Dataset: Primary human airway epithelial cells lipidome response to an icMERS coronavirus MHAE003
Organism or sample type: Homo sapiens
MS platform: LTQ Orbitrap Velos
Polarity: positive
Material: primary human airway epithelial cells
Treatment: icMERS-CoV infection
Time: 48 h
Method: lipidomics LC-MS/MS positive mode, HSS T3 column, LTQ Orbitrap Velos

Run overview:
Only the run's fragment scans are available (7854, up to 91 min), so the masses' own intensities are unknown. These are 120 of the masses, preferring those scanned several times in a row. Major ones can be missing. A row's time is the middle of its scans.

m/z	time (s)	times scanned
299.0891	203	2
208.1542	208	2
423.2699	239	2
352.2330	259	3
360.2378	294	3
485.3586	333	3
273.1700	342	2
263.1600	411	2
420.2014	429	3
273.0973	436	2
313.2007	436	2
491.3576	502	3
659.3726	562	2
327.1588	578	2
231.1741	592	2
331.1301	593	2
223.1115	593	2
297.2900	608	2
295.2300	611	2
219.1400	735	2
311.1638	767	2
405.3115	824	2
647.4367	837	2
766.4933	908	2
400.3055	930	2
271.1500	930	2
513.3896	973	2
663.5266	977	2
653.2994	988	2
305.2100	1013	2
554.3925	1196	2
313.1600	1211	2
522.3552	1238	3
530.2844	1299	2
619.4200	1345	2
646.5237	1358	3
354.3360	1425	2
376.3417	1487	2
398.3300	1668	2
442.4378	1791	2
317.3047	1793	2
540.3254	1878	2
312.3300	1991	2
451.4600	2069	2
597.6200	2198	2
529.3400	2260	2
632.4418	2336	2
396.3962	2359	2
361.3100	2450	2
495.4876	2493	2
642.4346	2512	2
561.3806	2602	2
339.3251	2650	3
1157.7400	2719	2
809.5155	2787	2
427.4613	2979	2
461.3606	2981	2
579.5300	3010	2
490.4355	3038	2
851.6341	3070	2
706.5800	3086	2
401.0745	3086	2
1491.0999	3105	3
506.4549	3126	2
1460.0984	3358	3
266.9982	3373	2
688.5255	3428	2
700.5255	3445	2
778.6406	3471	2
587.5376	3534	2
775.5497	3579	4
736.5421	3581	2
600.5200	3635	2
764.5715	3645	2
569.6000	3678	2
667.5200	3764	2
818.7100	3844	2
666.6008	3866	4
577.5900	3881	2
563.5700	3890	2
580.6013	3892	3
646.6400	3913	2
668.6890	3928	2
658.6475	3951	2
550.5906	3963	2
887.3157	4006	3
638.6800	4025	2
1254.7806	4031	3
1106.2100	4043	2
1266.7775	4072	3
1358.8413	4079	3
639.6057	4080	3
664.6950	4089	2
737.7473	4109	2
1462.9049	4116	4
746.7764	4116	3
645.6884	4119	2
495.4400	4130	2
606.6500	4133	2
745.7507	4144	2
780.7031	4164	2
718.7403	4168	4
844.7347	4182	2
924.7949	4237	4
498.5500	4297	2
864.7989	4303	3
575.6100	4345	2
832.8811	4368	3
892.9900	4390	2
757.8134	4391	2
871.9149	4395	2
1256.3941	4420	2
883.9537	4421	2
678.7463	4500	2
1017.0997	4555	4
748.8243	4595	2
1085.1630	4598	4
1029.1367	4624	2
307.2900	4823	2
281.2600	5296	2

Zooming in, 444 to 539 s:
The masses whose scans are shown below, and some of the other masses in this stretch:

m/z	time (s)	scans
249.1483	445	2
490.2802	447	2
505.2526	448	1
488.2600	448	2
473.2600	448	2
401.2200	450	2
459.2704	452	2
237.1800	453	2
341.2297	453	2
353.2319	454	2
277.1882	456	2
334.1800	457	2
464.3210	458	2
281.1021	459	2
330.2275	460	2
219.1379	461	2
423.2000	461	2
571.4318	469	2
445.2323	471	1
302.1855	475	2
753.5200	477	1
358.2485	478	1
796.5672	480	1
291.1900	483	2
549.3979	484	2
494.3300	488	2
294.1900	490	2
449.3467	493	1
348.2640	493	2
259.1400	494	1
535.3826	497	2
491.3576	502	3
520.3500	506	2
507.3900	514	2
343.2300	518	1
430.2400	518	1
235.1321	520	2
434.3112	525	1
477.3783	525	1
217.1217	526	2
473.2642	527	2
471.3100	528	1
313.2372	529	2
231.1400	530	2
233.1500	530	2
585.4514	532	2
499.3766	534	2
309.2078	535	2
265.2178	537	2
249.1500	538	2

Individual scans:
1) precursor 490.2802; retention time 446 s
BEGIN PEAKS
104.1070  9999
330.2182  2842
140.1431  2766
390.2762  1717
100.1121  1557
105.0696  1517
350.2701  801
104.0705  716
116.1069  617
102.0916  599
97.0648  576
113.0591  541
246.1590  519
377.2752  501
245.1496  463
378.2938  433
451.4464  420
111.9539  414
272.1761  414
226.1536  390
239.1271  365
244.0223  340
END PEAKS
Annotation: Fragments with one fitting formula: 140.1431 C9H18N+, 105.0696 C8H9+, 104.1070 C5H14NO+, 104.0705 C4H10NO2+, 102.0916 C5H12NO+, 100.1121 C6H14N+. Possible markers: 104.1070 (choline). Formula: undetermined. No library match.

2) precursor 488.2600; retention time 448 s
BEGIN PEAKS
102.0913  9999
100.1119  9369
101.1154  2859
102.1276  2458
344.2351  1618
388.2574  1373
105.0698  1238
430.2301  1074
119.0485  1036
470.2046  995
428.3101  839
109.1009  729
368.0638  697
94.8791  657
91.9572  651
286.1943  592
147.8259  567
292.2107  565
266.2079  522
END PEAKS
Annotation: Fragments with one fitting formula: 109.1009 C8H13+, 105.0698 C8H9+, 102.1276 C6H16N+, 100.1119 C6H14N+. Candidate ion formulas, none certain: C25H39NNaO7+ 0.10. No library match.

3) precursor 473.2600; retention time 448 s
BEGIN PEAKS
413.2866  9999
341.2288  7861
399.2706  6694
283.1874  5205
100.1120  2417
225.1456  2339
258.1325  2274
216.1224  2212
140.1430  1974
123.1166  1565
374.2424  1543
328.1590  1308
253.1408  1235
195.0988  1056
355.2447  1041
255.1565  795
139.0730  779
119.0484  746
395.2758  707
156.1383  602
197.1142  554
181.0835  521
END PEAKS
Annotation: Fragments with one fitting formula: 156.1383 C9H18NO+, 140.1430 C9H18N+, 123.1166 C9H15+, 100.1120 C6H14N+. Formula: undetermined. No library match.

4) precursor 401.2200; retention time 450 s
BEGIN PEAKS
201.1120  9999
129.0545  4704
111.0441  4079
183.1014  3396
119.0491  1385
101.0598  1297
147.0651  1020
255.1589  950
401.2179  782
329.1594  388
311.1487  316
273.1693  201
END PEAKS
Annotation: The ion at 201.1120 would be the monomer if this is a proton-bound dimer. Fragments with one fitting formula: 101.0598 C5H9O2+. Candidate ion formulas, none certain: C18H33N4O4S+ 0.11. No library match.

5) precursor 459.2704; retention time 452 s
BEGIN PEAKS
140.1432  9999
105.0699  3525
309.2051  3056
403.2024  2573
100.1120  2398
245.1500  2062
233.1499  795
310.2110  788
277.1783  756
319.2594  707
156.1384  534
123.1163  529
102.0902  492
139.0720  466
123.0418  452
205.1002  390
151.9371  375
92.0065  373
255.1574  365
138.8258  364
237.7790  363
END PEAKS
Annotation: Fragments with one fitting formula: 156.1384 C9H18NO+, 140.1432 C9H18N+, 123.1163 C9H15+, 105.0699 C8H9+, 100.1120 C6H14N+. Formula: undetermined. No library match.

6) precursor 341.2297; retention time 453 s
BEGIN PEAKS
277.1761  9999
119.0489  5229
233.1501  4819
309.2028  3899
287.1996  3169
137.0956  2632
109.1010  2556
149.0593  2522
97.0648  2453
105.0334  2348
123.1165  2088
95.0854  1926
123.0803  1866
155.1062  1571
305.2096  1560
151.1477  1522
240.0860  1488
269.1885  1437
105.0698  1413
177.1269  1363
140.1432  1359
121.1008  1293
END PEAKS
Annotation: Mass differences fit CH4O to 309.2028, 2 H2O to 305.2096, 3 H2O to 287.1996. Fragments with one fitting formula: 151.1477 C11H19+, 140.1432 C9H18N+, 123.1165 C9H15+, 121.1008 C9H13+, 109.1010 C8H13+, 105.0698 C8H9+, 95.0854 C7H11+. Formula: undetermined. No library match.

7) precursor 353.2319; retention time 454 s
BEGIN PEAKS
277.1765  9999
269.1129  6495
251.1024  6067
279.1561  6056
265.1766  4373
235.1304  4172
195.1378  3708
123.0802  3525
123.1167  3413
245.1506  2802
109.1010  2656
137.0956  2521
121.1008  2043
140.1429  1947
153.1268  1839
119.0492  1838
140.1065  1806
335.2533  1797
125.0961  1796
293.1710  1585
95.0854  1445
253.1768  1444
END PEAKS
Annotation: Fragments with one fitting formula: 140.1429 C9H18N+, 125.0961 C8H13O+, 123.1167 C9H15+, 121.1008 C9H13+, 109.1010 C8H13+, 95.0854 C7H11+. Formula: undetermined. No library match.

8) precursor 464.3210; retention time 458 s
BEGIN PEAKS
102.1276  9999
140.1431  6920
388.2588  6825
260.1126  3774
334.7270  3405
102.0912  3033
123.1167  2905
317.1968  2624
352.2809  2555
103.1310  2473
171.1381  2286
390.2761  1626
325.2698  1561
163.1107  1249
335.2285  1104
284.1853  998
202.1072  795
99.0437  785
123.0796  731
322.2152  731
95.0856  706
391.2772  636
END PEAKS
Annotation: Fragments with one fitting formula: 171.1381 C10H19O2+, 140.1431 C9H18N+, 123.1167 C9H15+, 102.1276 C6H16N+, 95.0856 C7H11+. Formula: undetermined. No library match.

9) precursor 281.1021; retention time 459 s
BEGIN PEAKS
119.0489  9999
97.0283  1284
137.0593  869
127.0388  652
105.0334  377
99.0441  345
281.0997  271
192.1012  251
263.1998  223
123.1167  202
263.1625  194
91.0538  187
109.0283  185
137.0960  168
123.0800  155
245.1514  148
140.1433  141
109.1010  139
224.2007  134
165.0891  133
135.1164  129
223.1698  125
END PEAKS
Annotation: The ion is C14H17O6+. (p = 0.95).
Annotated peaks:
  97.0283 C5H5O2+
  119.0489 C8H7O+
  127.0388 C6H7O3+
  137.0593 C8H9O2+
  281.0997 C14H17O6+ precursor

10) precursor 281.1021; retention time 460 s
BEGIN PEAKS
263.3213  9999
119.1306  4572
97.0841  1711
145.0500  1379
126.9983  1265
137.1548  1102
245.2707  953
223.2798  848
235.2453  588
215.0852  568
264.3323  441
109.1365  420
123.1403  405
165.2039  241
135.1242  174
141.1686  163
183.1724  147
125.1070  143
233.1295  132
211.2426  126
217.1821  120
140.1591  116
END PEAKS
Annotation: The ion is C14H17O6+. This scan alone may not settle the call. Much of the strong signal is not assigned to this ion.

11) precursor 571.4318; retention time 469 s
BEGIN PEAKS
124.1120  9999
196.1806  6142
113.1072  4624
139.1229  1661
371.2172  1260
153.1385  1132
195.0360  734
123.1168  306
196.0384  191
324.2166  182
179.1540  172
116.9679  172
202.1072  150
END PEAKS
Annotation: Fragments with one fitting formula: 153.1385 C9H17N2+, 139.1229 C8H15N2+, 124.1120 C8H14N+, 113.1072 C6H13N2+. Candidate ion formulas, none certain: C31H59N2O7+ 0.22. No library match.

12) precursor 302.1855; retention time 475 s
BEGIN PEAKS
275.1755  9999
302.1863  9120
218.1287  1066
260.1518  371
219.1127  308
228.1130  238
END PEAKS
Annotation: C17H24N3O2+; most likely C17H23N3O2 as [M+H]+. No structure assigned. (p = 0.95).
Annotated peaks:
  218.1287 C12H16N3O+ (loss of C5H8O)
  275.1755 C16H23N2O2+ (loss of HCN)
  302.1863 C17H24N3O2+ precursor

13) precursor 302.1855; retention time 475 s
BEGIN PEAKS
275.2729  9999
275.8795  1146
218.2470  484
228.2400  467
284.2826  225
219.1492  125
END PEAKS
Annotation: The ion is C17H24N3O2+. This scan alone may not settle the call. Much of the strong signal is not assigned to this ion.

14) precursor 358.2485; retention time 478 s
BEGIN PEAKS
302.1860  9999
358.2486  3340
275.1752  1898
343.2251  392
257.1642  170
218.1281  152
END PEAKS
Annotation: C21H32N3O2+; most likely C21H31N3O2 as [M+H]+. No structure assigned. (p = 0.97).
Annotated peaks:
  275.1752 C16H23N2O2+ (loss of C5H9N)
  302.1860 C17H24N3O2+ (loss of C4H8)
  358.2486 C21H32N3O2+ precursor

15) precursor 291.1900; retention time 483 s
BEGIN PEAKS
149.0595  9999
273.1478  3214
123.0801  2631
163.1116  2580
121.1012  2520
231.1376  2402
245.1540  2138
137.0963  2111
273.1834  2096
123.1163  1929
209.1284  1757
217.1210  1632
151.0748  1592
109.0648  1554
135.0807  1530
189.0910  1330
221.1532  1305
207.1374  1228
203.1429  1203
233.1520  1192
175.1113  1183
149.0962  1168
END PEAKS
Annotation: Fragments with one fitting formula: 123.1163 C9H15+, 121.1012 C9H13+. Formula: undetermined. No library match.

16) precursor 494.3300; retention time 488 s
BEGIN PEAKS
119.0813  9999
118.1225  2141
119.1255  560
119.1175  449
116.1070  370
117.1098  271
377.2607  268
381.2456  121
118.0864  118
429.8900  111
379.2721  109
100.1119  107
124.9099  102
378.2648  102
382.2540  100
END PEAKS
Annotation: Fragments with one fitting formula: 119.0813 C4H11N2O2+, 118.1225 C6H16NO+. Formula: undetermined. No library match.

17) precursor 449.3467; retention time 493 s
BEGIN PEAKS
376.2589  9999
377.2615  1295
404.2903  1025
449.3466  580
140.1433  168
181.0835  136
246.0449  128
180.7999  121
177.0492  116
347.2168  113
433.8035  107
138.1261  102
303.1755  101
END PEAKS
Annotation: Mass differences fit C2H7N to 404.2903. Candidate ion formulas, none certain: C25H45N4O3+ 0.20. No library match.

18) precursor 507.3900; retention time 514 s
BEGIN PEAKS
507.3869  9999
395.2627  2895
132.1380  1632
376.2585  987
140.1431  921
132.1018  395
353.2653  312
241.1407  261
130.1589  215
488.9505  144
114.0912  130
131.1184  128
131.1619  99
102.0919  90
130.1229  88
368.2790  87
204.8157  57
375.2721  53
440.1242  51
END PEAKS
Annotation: Fragments with one fitting formula: 140.1431 C9H18N+, 132.1380 C7H18NO+, 130.1589 C8H20N+. Formula: undetermined. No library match.

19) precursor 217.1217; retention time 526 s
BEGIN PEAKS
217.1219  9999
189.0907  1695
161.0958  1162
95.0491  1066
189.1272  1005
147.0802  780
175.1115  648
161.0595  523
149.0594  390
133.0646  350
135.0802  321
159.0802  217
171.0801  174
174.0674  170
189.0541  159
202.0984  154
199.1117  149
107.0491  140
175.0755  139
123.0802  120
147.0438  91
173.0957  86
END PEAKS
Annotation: The ion is C14H17O2+. (p = 0.99).
Annotated peaks:
  95.0491 C6H7O+
  107.0491 C7H7O+
  123.0802 C8H11O+ (loss of C6H6O)
  133.0646 C9H9O+ (loss of C5H8O)
  135.0802 C9H11O+ (loss of C5H6O)
  147.0438 C9H7O2+ (loss of C5H10)
  147.0802 C10H11O+ (loss of C4H6O)
  149.0594 C9H9O2+ (loss of C5H8)
  159.0802 C11H11O+ (loss of C3H6O)
  161.0595 C10H9O2+ (loss of C4H8)
  161.0958 C11H13O+ (loss of C3H4O)
  171.0801 C12H11O+ (loss of C2H6O)
  173.0957 C12H13O+ (loss of C2H4O)
  174.0674 C11H10O2+•
  175.0755 C11H11O2+ (loss of C3H6)
  175.1115 C12H15O+ (loss of C2H2O)
  189.0907 C12H13O2+ (loss of C2H4)
  189.1272 C13H17O+ (loss of CO)
  199.1117 C14H15O+ (loss of H2O)
  217.1219 C14H17O2+ precursor

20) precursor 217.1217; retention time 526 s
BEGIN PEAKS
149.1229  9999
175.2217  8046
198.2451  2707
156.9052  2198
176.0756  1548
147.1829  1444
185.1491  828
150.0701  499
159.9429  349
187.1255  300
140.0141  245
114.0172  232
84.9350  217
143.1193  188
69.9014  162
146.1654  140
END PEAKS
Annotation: The ion is C14H17O2+. This scan alone may not settle the call. Much of the strong signal is not assigned to this ion.

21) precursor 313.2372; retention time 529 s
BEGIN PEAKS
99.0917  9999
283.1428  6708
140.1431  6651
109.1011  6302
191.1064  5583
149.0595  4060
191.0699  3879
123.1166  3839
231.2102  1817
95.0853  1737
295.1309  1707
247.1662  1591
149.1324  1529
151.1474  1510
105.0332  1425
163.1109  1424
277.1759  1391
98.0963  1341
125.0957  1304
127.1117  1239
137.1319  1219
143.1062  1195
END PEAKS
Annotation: Ion formula probably C18H33O4+. This spectrum alone may not be enough to confirm it.

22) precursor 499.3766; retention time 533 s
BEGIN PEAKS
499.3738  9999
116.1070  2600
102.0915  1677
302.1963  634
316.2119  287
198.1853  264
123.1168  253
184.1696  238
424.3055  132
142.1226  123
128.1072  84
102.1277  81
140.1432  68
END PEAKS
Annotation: C27H51N2O6+; most likely C27H50N2O6 as [M+H]+. No structure assigned. (p = 0.96).
Annotated peaks:
  102.0915 C5H12NO+
  116.1070 C6H14NO+
  123.1168 C9H15+
  142.1226 C8H16NO+
  184.1696 C11H22NO+
  198.1853 C12H24NO+
  302.1963 C15H28NO5+
  316.2119 C16H30NO5+
  424.3055 C24H42NO5+ (loss of C3H9NO)
  499.3738 C27H51N2O6+ precursor

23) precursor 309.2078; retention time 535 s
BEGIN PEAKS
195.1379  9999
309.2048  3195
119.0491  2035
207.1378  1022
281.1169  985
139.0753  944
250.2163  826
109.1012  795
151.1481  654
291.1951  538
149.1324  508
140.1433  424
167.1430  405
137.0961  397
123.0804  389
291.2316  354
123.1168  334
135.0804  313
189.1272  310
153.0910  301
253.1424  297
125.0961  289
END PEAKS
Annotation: Fragments with one fitting formula: 151.1481 C11H19+, 149.1324 C11H17+, 109.1012 C8H13+. Formula: undetermined. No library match.

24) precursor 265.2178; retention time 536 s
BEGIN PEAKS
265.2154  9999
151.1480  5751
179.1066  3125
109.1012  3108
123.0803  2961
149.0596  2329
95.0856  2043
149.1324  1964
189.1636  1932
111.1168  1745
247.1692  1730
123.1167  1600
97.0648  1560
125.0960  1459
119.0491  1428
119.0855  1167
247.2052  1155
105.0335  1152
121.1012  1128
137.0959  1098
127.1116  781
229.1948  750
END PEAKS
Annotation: Ion formula probably C17H29O2+. (p = 0.80).
Annotated peaks:
  95.0856 C7H11+
  97.0648 C6H9O+
  105.0335 C7H5O+
  109.1012 C8H13+
  111.1168 C8H15+
  119.0491 C8H7O+
  119.0855 C9H11+
  121.1012 C9H13+
  123.0803 C8H11O+
  123.1167 C9H15+
  125.0960 C8H13O+
  127.1116 C8H15O+
  137.0959 C9H13O+
  149.1324 C11H17+
  151.1480 C11H19+
  179.1066 C11H15O2+ (loss of C6H14)
  189.1636 C14H21+ (loss of C3H8O2)
  229.1948 C17H25+ (loss of 2 H2O)
  247.2052 C17H27O+ (loss of H2O)
  265.2154 C17H29O2+ precursor

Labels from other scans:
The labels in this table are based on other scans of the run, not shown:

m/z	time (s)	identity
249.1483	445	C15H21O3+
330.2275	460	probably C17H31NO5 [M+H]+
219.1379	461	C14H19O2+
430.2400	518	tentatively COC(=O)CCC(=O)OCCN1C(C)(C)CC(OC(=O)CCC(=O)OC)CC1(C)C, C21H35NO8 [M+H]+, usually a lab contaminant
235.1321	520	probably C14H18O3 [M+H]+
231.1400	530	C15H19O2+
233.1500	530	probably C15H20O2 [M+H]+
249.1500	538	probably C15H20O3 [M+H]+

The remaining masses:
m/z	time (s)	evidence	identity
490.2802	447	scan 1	unknown
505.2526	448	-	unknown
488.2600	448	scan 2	unknown
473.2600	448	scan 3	unknown
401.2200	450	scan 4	unknown
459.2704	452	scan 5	unknown
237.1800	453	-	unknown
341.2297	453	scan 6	unknown
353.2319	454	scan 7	unknown
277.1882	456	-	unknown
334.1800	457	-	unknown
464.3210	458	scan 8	unknown
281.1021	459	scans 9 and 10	C14H17O6+
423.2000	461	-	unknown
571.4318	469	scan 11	unknown
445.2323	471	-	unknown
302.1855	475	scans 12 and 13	probably C17H23N3O2 [M+H]+
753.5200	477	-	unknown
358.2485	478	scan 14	probably C21H31N3O2 [M+H]+
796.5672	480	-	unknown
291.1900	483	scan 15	unknown
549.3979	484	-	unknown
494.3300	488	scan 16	unknown
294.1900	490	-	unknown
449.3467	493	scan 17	unknown
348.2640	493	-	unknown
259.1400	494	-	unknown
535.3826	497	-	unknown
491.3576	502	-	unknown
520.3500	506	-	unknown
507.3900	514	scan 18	unknown
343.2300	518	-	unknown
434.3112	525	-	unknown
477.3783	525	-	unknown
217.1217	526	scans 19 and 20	C14H17O2+
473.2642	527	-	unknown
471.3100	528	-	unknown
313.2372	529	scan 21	tentatively C18H33O4+
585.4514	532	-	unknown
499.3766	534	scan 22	probably C27H50N2O6 [M+H]+
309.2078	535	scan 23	unknown
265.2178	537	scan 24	tentatively C17H29O2+